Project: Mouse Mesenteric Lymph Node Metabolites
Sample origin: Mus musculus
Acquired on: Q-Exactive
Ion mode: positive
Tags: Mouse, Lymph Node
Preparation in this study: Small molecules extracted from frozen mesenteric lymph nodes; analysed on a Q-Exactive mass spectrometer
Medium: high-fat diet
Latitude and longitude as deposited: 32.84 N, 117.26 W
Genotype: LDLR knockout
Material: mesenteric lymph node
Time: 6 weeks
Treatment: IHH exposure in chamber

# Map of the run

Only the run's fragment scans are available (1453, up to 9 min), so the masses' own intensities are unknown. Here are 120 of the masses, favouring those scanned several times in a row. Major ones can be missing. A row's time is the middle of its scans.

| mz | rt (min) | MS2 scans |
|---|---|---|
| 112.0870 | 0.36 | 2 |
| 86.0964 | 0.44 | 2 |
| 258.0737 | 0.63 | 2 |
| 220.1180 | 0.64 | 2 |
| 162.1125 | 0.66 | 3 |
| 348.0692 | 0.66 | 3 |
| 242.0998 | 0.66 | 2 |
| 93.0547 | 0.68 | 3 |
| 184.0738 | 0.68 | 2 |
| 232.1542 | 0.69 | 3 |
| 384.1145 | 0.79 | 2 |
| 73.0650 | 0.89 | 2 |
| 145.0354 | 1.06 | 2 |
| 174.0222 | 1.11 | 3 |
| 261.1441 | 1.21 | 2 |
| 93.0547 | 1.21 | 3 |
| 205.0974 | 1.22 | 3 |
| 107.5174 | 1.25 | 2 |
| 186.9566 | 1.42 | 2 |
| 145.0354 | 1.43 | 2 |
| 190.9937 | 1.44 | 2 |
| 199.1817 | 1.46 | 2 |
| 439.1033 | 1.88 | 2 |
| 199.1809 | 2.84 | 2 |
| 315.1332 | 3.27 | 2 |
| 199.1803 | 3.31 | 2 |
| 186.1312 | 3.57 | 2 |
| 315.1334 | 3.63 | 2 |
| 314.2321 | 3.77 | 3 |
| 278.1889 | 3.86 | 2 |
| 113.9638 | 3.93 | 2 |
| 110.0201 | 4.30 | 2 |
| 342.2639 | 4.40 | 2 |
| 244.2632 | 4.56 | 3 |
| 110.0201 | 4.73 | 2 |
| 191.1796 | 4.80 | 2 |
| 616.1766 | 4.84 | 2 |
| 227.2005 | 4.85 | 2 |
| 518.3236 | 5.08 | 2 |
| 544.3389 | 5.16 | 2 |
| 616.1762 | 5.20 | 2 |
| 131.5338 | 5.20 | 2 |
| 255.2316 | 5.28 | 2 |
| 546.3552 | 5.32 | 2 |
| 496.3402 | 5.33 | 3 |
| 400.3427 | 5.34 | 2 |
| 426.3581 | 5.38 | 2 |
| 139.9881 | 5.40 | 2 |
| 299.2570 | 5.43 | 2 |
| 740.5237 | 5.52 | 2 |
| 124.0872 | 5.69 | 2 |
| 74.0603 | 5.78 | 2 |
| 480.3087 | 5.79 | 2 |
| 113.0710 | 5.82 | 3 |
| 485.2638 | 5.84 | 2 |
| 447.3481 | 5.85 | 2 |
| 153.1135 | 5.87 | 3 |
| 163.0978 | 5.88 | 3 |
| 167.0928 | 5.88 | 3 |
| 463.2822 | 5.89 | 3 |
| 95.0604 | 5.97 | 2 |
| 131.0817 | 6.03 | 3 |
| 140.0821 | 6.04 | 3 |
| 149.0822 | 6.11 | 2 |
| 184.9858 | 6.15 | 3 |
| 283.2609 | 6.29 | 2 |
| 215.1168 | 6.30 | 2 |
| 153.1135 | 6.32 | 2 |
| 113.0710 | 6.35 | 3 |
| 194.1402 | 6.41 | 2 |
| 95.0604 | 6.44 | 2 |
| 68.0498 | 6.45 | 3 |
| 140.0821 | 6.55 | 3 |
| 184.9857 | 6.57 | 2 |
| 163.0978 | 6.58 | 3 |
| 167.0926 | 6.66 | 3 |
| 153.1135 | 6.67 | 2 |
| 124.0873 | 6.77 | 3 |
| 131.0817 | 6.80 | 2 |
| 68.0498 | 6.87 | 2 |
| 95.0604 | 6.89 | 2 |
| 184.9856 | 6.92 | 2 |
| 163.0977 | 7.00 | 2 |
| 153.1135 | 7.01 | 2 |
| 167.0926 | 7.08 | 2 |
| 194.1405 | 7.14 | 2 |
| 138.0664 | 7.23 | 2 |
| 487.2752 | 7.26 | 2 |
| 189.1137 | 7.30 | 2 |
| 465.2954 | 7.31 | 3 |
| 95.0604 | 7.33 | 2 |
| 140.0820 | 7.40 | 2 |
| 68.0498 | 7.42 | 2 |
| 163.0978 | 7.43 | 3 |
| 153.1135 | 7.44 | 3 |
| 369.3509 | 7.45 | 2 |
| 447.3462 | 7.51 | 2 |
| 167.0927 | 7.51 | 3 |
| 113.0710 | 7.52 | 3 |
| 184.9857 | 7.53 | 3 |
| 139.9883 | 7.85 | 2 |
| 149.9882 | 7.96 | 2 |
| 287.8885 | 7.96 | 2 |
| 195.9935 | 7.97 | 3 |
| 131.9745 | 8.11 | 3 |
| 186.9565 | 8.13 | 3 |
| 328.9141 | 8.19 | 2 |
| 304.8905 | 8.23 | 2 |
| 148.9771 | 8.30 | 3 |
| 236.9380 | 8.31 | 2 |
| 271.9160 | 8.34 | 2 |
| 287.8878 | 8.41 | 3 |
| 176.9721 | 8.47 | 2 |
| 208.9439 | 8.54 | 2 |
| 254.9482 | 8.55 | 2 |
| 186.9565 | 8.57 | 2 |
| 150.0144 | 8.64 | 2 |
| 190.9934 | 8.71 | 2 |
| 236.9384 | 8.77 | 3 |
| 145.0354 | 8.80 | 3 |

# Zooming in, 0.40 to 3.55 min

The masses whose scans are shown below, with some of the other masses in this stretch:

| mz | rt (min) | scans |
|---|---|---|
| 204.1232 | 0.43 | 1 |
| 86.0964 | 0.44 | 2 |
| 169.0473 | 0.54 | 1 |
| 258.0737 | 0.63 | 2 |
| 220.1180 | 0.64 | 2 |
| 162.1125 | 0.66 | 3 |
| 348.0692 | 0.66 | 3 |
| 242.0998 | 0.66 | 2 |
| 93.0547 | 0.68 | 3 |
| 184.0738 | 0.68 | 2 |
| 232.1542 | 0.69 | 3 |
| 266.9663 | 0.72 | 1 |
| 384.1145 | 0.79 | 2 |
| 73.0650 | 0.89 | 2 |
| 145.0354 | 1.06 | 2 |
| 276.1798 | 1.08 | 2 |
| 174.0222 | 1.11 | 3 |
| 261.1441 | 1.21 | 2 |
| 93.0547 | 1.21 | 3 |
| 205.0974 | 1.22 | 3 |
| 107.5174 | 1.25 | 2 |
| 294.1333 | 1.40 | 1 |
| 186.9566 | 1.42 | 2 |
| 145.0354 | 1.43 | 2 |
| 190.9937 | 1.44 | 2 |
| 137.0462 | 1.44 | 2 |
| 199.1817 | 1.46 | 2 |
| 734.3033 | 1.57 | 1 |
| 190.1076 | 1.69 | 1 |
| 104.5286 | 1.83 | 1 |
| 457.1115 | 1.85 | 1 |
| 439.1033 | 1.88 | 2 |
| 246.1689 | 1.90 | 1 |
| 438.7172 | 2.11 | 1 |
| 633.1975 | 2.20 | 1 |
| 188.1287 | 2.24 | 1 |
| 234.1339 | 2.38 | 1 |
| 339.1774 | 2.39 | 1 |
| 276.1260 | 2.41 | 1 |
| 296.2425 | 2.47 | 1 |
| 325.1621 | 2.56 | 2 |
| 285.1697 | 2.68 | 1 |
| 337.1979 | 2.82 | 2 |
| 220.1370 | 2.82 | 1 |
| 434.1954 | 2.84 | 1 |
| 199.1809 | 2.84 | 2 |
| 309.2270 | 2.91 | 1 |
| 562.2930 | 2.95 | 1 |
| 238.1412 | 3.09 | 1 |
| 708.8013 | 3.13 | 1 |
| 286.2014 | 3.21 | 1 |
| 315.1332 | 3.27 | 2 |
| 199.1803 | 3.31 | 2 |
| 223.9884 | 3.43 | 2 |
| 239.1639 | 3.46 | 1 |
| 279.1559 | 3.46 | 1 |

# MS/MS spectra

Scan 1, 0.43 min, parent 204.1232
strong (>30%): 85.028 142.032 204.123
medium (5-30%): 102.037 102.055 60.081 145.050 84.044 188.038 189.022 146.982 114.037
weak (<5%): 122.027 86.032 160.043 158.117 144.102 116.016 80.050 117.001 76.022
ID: The ion is C9H18NO4+.
Assigned peaks: 60.081: C3H10N+; 84.044: C4H6NO+; 85.028: C4H5O2+; 102.055: C4H8NO2+; 145.050: C6H9O4+ (loss of C3H9N); 158.117: C8H16NO2+ (loss of CH2O2); 204.123: C9H18NO4+ precursor

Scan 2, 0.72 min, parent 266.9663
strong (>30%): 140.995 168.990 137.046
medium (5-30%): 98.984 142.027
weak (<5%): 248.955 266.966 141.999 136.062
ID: [M+H]+ of C3H8O10P2, probably 2,3-Bisphosphoglyceric acid, O=C(O)C(COP(=O)(O)O)OP(=O)(O)O. Class: Organic phosphonic acids and derivatives.
Chance of each structure for C3H8O10P2 [M+H]+: 0.74 2,3-Bisphosphoglyceric acid, O=C(O)C(COP(=O)(O)O)OP(=O)(O)O; 0.09 1,3-Bisphosphoglyceric acid, O=C(OP(=O)(O)O)C(O)COP(=O)(O)O; 0.03 (1,2-dihydroxy-3-oxo-3-phosphonooxypropyl)phosphonic acid, O=C(OP(=O)(O)O)C(O)C(O)P(=O)(O)O; 0.14 not listed
Assigned peaks: 98.984: H4O4P+; 140.995: C2H6O5P+; 168.990: C3H6O6P+ (loss of H3PO4); 266.966: C3H9O10P2+ precursor

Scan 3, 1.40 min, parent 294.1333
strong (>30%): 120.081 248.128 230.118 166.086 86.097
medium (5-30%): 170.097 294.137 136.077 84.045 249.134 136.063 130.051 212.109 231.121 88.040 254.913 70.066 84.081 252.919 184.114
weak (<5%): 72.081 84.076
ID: C15H20NO5+; most likely C15H19NO5 as [M+H]+. No structure assigned. Class: Carboxylic acids and derivatives.
Chance of each structure for C15H19NO5 [M+H]+: 0.09 6-[(1-carboxy-2-phenylethyl)amino]-6-oxohexanoic acid, O=C(O)CCCCC(=O)NC(Cc1ccccc1)C(=O)O (in silico); 0.04 CC(=O)C(CCC(=O)O)NC(Cc1ccccc1)C(=O)O (in silico); 0.87 not listed
Assigned peaks: 70.066: C4H8N+; 72.081: C4H10N+; 84.045: C4H6NO+; 84.081: C5H10N+; 86.097: C5H12N+; 88.040: C3H6NO2+; 120.081: C8H10N+; 130.051: C5H8NO3+; 166.086: C9H12NO2+; 170.097: C12H12N+; 230.118: C14H16NO2+ (loss of CH2O2 + H2O); 248.128: C14H18NO3+ (loss of CH2O2); 294.137: C15H20NO5+ precursor

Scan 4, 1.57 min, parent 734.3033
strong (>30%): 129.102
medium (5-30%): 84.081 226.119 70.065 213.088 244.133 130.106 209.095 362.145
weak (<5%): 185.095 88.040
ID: The ion is C29H48N7O13S+. Class: Polypeptides.
Assigned peaks: 70.065: C4H8N+; 84.081: C5H10N+; 129.102: C6H13N2O+; 226.119: C10H16N3O3+

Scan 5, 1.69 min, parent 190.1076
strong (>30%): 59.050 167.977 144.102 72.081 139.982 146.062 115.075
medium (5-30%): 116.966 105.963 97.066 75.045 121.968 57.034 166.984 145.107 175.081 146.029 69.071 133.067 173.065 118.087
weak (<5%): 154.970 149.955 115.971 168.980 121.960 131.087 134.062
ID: The ion is C8H16NO4+. Class: Carboxylic acids and derivatives.
Assigned peaks: 57.034: C3H5O+; 59.050: C3H7O+; 69.071: C5H9+; 72.081: C4H10N+; 75.045: C3H7O2+; 97.066: C6H9O+ (loss of C2H7NO3); 115.075: C6H11O2+ (loss of C2H5NO2); 118.087: C5H12NO2+ (loss of C3H4O2); 144.102: C7H14NO2+ (loss of CH2O2)

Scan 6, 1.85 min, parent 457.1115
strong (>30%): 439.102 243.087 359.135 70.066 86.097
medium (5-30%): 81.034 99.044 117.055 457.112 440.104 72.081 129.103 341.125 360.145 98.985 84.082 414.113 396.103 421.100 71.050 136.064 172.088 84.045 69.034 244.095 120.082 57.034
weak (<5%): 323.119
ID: [M+H]+ of C17H21N4O9P. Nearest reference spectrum flavin mononucleotide, Cc1cc2nc3c(=O)[nH]c(=O)nc-3n(CC(O)C(O)C(O)COP(=O)(O)O)c2cc1C; the fit is partial, so an isomer is as likely. Class: Nucleosides, nucleotides, and analogues / Flavin nucleotides.
Assigned peaks: 57.034: C3H5O+; 69.034: C4H5O+; 70.066: C4H8N+; 71.050: C4H7O+; 72.081: C4H10N+; 81.034: C5H5O+; 84.082: C5H10N+; 99.044: C5H7O2+; 117.055: C5H9O3+; 359.135: C17H19N4O5+ (loss of H3PO4); 360.145: C17H20N4O5+•; 439.102: C17H20N4O8P+ (loss of H2O); 457.112: C17H22N4O9P+ precursor

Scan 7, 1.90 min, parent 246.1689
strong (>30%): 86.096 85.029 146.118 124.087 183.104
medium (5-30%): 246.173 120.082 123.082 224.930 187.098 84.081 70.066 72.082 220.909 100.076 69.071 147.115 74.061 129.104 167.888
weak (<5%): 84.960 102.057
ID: Ion formula probably C12H24NO4+. Class: Carboxylic acids and derivatives.
Assigned peaks: 69.071: C5H9+; 70.066: C4H8N+; 72.082: C4H10N+; 74.061: C3H8NO+; 84.081: C5H10N+; 85.029: C4H5O2+; 86.096: C5H12N+; 100.076: C5H10NO+; 120.082: C8H10N+; 123.082: C8H11O+; 146.118: C7H16NO2+; 187.098: C9H15O4+ (loss of C3H9N); 246.173: C12H24NO4+ precursor

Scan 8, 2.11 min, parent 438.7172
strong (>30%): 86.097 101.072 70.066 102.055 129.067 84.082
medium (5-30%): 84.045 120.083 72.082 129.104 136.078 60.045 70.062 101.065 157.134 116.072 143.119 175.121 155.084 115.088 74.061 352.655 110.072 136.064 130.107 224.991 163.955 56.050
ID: Small ions: 157.134 C8H17N2O+, 129.104 C6H13N2O+, 116.072 C5H10NO2+, 102.055 C4H8NO2+, 101.072 C4H9N2O+, 86.097 C5H12N+, 84.082 C5H10N+, 84.045 C4H6NO+, 74.061 C3H8NO+, 72.082 C4H10N+, 70.066 C4H8N+, 60.045 C2H6NO+, 56.050 C3H6N+.

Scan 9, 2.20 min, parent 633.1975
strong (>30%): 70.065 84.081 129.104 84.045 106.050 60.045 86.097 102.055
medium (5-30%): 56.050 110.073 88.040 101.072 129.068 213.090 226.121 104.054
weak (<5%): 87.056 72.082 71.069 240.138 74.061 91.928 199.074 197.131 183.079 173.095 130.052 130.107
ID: Small ions: 106.050 C3H8NO3+, 102.055 C4H8NO2+, 101.072 C4H9N2O+, 88.040 C3H6NO2+, 86.097 C5H12N+, 84.081 C5H10N+, 84.045 C4H6NO+, 70.065 C4H8N+, 60.045 C2H6NO+, 56.050 C3H6N+.

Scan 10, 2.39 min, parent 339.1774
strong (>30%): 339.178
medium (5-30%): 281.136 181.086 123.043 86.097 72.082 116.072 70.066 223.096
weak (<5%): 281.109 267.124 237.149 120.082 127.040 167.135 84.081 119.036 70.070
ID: Small ions: 120.082 C8H10N+, 116.072 C5H10NO2+, 86.097 C5H12N+, 84.081 C5H10N+, 72.082 C4H10N+, 70.066 C4H8N+.

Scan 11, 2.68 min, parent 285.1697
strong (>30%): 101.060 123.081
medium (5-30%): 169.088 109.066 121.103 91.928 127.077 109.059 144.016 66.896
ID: Ion formula probably C15H25O5+.
Assigned peaks: 101.060: C5H9O2+; 109.066: C7H9O+; 123.081: C8H11O+; 127.077: C7H11O2+

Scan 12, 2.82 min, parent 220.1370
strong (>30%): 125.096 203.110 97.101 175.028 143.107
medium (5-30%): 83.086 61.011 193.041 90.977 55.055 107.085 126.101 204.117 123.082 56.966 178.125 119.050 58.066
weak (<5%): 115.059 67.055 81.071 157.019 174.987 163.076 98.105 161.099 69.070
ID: The ion is C10H22NO2S+.
Assigned peaks: 55.055: C4H7+; 58.066: C3H8N+; 61.011: C2H5S+; 67.055: C5H7+; 83.086: C6H11+; 97.101: C7H13+; 107.085: C8H11+; 115.059: C6H11S+; 123.082: C8H11O+; 125.096: C8H13O+; 143.107: C8H15O2+ (loss of C2H7NS); 178.125: C8H20NOS+ (loss of C2H2O); 203.110: C10H19O2S+ (loss of NH3)

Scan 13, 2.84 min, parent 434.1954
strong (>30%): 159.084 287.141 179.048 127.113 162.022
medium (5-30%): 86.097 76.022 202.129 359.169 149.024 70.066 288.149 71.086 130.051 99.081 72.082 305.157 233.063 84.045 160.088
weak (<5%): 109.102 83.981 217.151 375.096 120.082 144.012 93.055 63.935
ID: C18H32N3O7S+; most likely C18H31N3O7S as [M+H]+. No structure assigned. Class: Carboxylic acids and derivatives.
Chance of each structure for C18H31N3O7S [M+H]+: 0.21 CCCCCC(=O)CCSCC(NC(=O)CCC(N)C(=O)O)C(=O)NCC(=O)O (in silico); 0.79 not listed
Assigned peaks: 70.066: C4H8N+; 71.086: C5H11+; 72.082: C4H10N+; 76.022: C2H6NS+; 84.045: C4H6NO+; 86.097: C5H12N+; 93.055: C3H9O3+; 99.081: C6H11O+; 109.102: C8H13+; 120.082: C8H10N+; 130.051: C5H8NO3+; 144.012: C5H6NO2S+; 149.024: C8H5O3+; 159.084: C8H15OS+; 162.022: C5H8NO3S+; 233.063: C13H13O2S+

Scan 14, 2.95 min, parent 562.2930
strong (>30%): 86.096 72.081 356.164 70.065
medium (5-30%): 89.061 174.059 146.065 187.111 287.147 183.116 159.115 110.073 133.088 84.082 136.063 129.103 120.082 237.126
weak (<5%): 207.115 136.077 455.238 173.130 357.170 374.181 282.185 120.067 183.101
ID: C24H44N5O8S+; most likely C24H43N5O8S as [M+H]+. No structure assigned. Class: Carboxylic acids and derivatives.
Chance of each structure for C24H43N5O8S [M+H]+: 0.16 CSCCC(NC(C)=O)C(=O)NC(CC(C)C)C(=O)NC(CO)C(=O)NC(C(=O)NC(C)C(=O)O)C(C)C (in silico); 0.84 not listed
Assigned peaks: 70.065: C4H8N+; 72.081: C4H10N+; 84.082: C5H10N+; 86.096: C5H12N+; 89.061: C4H9O2+; 120.082: C8H10N+; 129.103: C6H13N2O+; 133.088: C9H11N+•; 173.130: C8H17N2O2+; 174.059: C7H12NO2S+; 183.116: C14H15+; 356.164: C16H26N3O4S+; 455.238: C22H35N2O8+

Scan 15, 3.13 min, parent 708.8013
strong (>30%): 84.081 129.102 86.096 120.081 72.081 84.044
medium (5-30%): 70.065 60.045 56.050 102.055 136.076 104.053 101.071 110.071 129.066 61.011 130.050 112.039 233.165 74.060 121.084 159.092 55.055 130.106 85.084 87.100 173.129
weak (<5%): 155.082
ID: Small ions: 159.092 C10H11N2+, 130.050 C5H8NO3+, 120.081 C8H10N+, 112.039 C5H6NO2+, 102.055 C4H8NO2+, 101.071 C4H9N2O+, 86.096 C5H12N+, 84.081 C5H10N+, 84.044 C4H6NO+, 74.060 C3H8NO+, 72.081 C4H10N+, 70.065 C4H8N+, 60.045 C2H6NO+, 56.050 C3H6N+, 55.055 C4H7+.

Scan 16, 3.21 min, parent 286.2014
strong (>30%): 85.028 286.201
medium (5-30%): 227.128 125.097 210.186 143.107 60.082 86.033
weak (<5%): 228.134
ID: The ion is C15H28NO4+. Class: Fatty Acyls.
Assigned peaks: 60.082: C3H10N+; 85.028: C4H5O2+; 125.097: C8H13O+; 143.107: C8H15O2+; 210.186: C13H24NO+ (loss of C2H4O3); 227.128: C12H19O4+ (loss of C3H9N); 286.201: C15H28NO4+ precursor

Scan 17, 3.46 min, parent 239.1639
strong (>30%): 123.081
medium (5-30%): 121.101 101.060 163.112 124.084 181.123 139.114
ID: The ion is C14H23O3+.
Assigned peaks: 101.060: C5H9O2+; 121.101: C9H13+; 123.081: C8H11O+; 163.112: C11H15O+ (loss of C3H8O2); 181.123: C11H17O2+ (loss of C3H6O)

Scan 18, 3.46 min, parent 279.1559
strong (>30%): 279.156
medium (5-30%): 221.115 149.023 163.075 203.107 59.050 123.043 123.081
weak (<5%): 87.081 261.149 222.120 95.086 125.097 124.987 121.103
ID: The ion is C14H24NaO4+.
Assigned peaks: 59.050: C3H7O+; 87.081: C5H11O+; 95.086: C7H11+; 123.043: C7H7O2+; 123.081: C8H11O+; 125.097: C8H13O+; 221.115: C11H18NaO3+ (loss of C3H6O); 279.156: C14H24NaO4+ precursor

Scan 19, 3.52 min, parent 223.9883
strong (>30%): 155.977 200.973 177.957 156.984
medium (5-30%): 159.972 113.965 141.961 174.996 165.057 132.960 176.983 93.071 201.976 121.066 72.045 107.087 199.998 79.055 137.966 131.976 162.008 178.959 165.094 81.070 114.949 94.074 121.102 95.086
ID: Reads as inorganic or metal-containing ion.

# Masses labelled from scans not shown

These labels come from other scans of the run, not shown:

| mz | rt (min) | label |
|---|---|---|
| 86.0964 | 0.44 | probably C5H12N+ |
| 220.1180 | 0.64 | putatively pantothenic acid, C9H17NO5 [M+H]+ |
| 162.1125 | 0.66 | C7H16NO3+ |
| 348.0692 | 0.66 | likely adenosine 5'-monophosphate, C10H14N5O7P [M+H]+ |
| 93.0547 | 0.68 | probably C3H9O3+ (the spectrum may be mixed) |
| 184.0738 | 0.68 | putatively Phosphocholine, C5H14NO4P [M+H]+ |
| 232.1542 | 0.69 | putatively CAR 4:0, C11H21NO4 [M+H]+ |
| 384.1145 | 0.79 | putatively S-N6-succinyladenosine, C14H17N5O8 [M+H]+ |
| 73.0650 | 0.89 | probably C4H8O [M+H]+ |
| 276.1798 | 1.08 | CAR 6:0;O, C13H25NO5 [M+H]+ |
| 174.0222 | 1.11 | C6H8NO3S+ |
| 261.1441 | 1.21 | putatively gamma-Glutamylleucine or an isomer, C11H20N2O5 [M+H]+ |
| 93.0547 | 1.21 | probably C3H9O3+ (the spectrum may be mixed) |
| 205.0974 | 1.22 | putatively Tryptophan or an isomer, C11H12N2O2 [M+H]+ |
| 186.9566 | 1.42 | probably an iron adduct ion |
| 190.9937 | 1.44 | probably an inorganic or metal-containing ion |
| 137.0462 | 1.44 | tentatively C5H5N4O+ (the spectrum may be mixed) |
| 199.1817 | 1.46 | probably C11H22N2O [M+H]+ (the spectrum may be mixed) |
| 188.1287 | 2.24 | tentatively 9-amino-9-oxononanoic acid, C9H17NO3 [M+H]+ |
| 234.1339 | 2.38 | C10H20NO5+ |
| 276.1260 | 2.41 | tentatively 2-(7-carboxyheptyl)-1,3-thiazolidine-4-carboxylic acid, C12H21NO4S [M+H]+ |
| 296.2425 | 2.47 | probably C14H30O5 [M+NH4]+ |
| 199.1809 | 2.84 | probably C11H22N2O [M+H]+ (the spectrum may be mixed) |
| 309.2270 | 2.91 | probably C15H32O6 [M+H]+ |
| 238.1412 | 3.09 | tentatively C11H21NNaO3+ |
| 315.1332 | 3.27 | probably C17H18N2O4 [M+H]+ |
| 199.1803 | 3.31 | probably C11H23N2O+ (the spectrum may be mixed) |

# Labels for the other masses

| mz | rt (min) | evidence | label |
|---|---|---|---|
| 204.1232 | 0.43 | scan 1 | C9H18NO4+ |
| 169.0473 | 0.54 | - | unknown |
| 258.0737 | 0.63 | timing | probably [M+K]+ of the molecule that gives 220.1180 (putatively pantothenic acid) |
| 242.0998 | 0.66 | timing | probably [M+Na]+ of the molecule that gives 220.1180 (putatively pantothenic acid) |
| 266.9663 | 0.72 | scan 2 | likely 2,3-Bisphosphoglyceric acid, C3H8O10P2 [M+H]+ |
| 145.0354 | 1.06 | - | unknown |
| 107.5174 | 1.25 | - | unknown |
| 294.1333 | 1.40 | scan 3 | probably C15H19NO5 [M+H]+ |
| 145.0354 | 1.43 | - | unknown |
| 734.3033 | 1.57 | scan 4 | C29H48N7O13S+ |
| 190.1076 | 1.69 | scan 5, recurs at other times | C8H16NO4+ (perhaps background, or a peak's tail) |
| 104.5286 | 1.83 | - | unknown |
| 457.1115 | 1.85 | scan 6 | tentatively flavin mononucleotide or an isomer, C17H21N4O9P [M+H]+ |
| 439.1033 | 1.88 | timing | probably [M+H-H2O]+ of the molecule that gives 457.1115 (tentatively flavin mononucleotide or an isomer) |
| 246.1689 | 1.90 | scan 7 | tentatively C12H24NO4+ |
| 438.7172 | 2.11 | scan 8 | unknown |
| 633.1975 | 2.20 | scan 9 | unknown |
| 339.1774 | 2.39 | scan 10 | unknown |
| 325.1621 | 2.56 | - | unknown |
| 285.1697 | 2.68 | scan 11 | tentatively C15H25O5+ |
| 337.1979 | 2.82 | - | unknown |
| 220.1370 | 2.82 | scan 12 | C10H22NO2S+ |
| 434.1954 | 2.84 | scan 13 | probably C18H31N3O7S [M+H]+ |
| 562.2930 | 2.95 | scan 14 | probably C24H43N5O8S [M+H]+ |
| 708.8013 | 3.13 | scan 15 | unknown |
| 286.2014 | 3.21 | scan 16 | C15H28NO4+ |
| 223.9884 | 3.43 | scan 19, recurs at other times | probably an inorganic or metal-containing ion (perhaps background, or a peak's tail) |
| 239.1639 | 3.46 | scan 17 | C14H23O3+ |
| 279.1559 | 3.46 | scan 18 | C14H24NaO4+ |

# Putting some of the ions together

- At 0.64 min, 3 masses probably come from one molecule, putatively pantothenic acid (C9H17NO5): 220.1180 [M+H]+, 242.0998 [M+Na]+ and 258.0737 [M+K]+.
- At 1.85 min, 2 masses probably come from one molecule, tentatively flavin mononucleotide or an isomer (C17H21N4O9P): 457.1115 [M+H]+ and 439.1033 [M+H-H2O]+.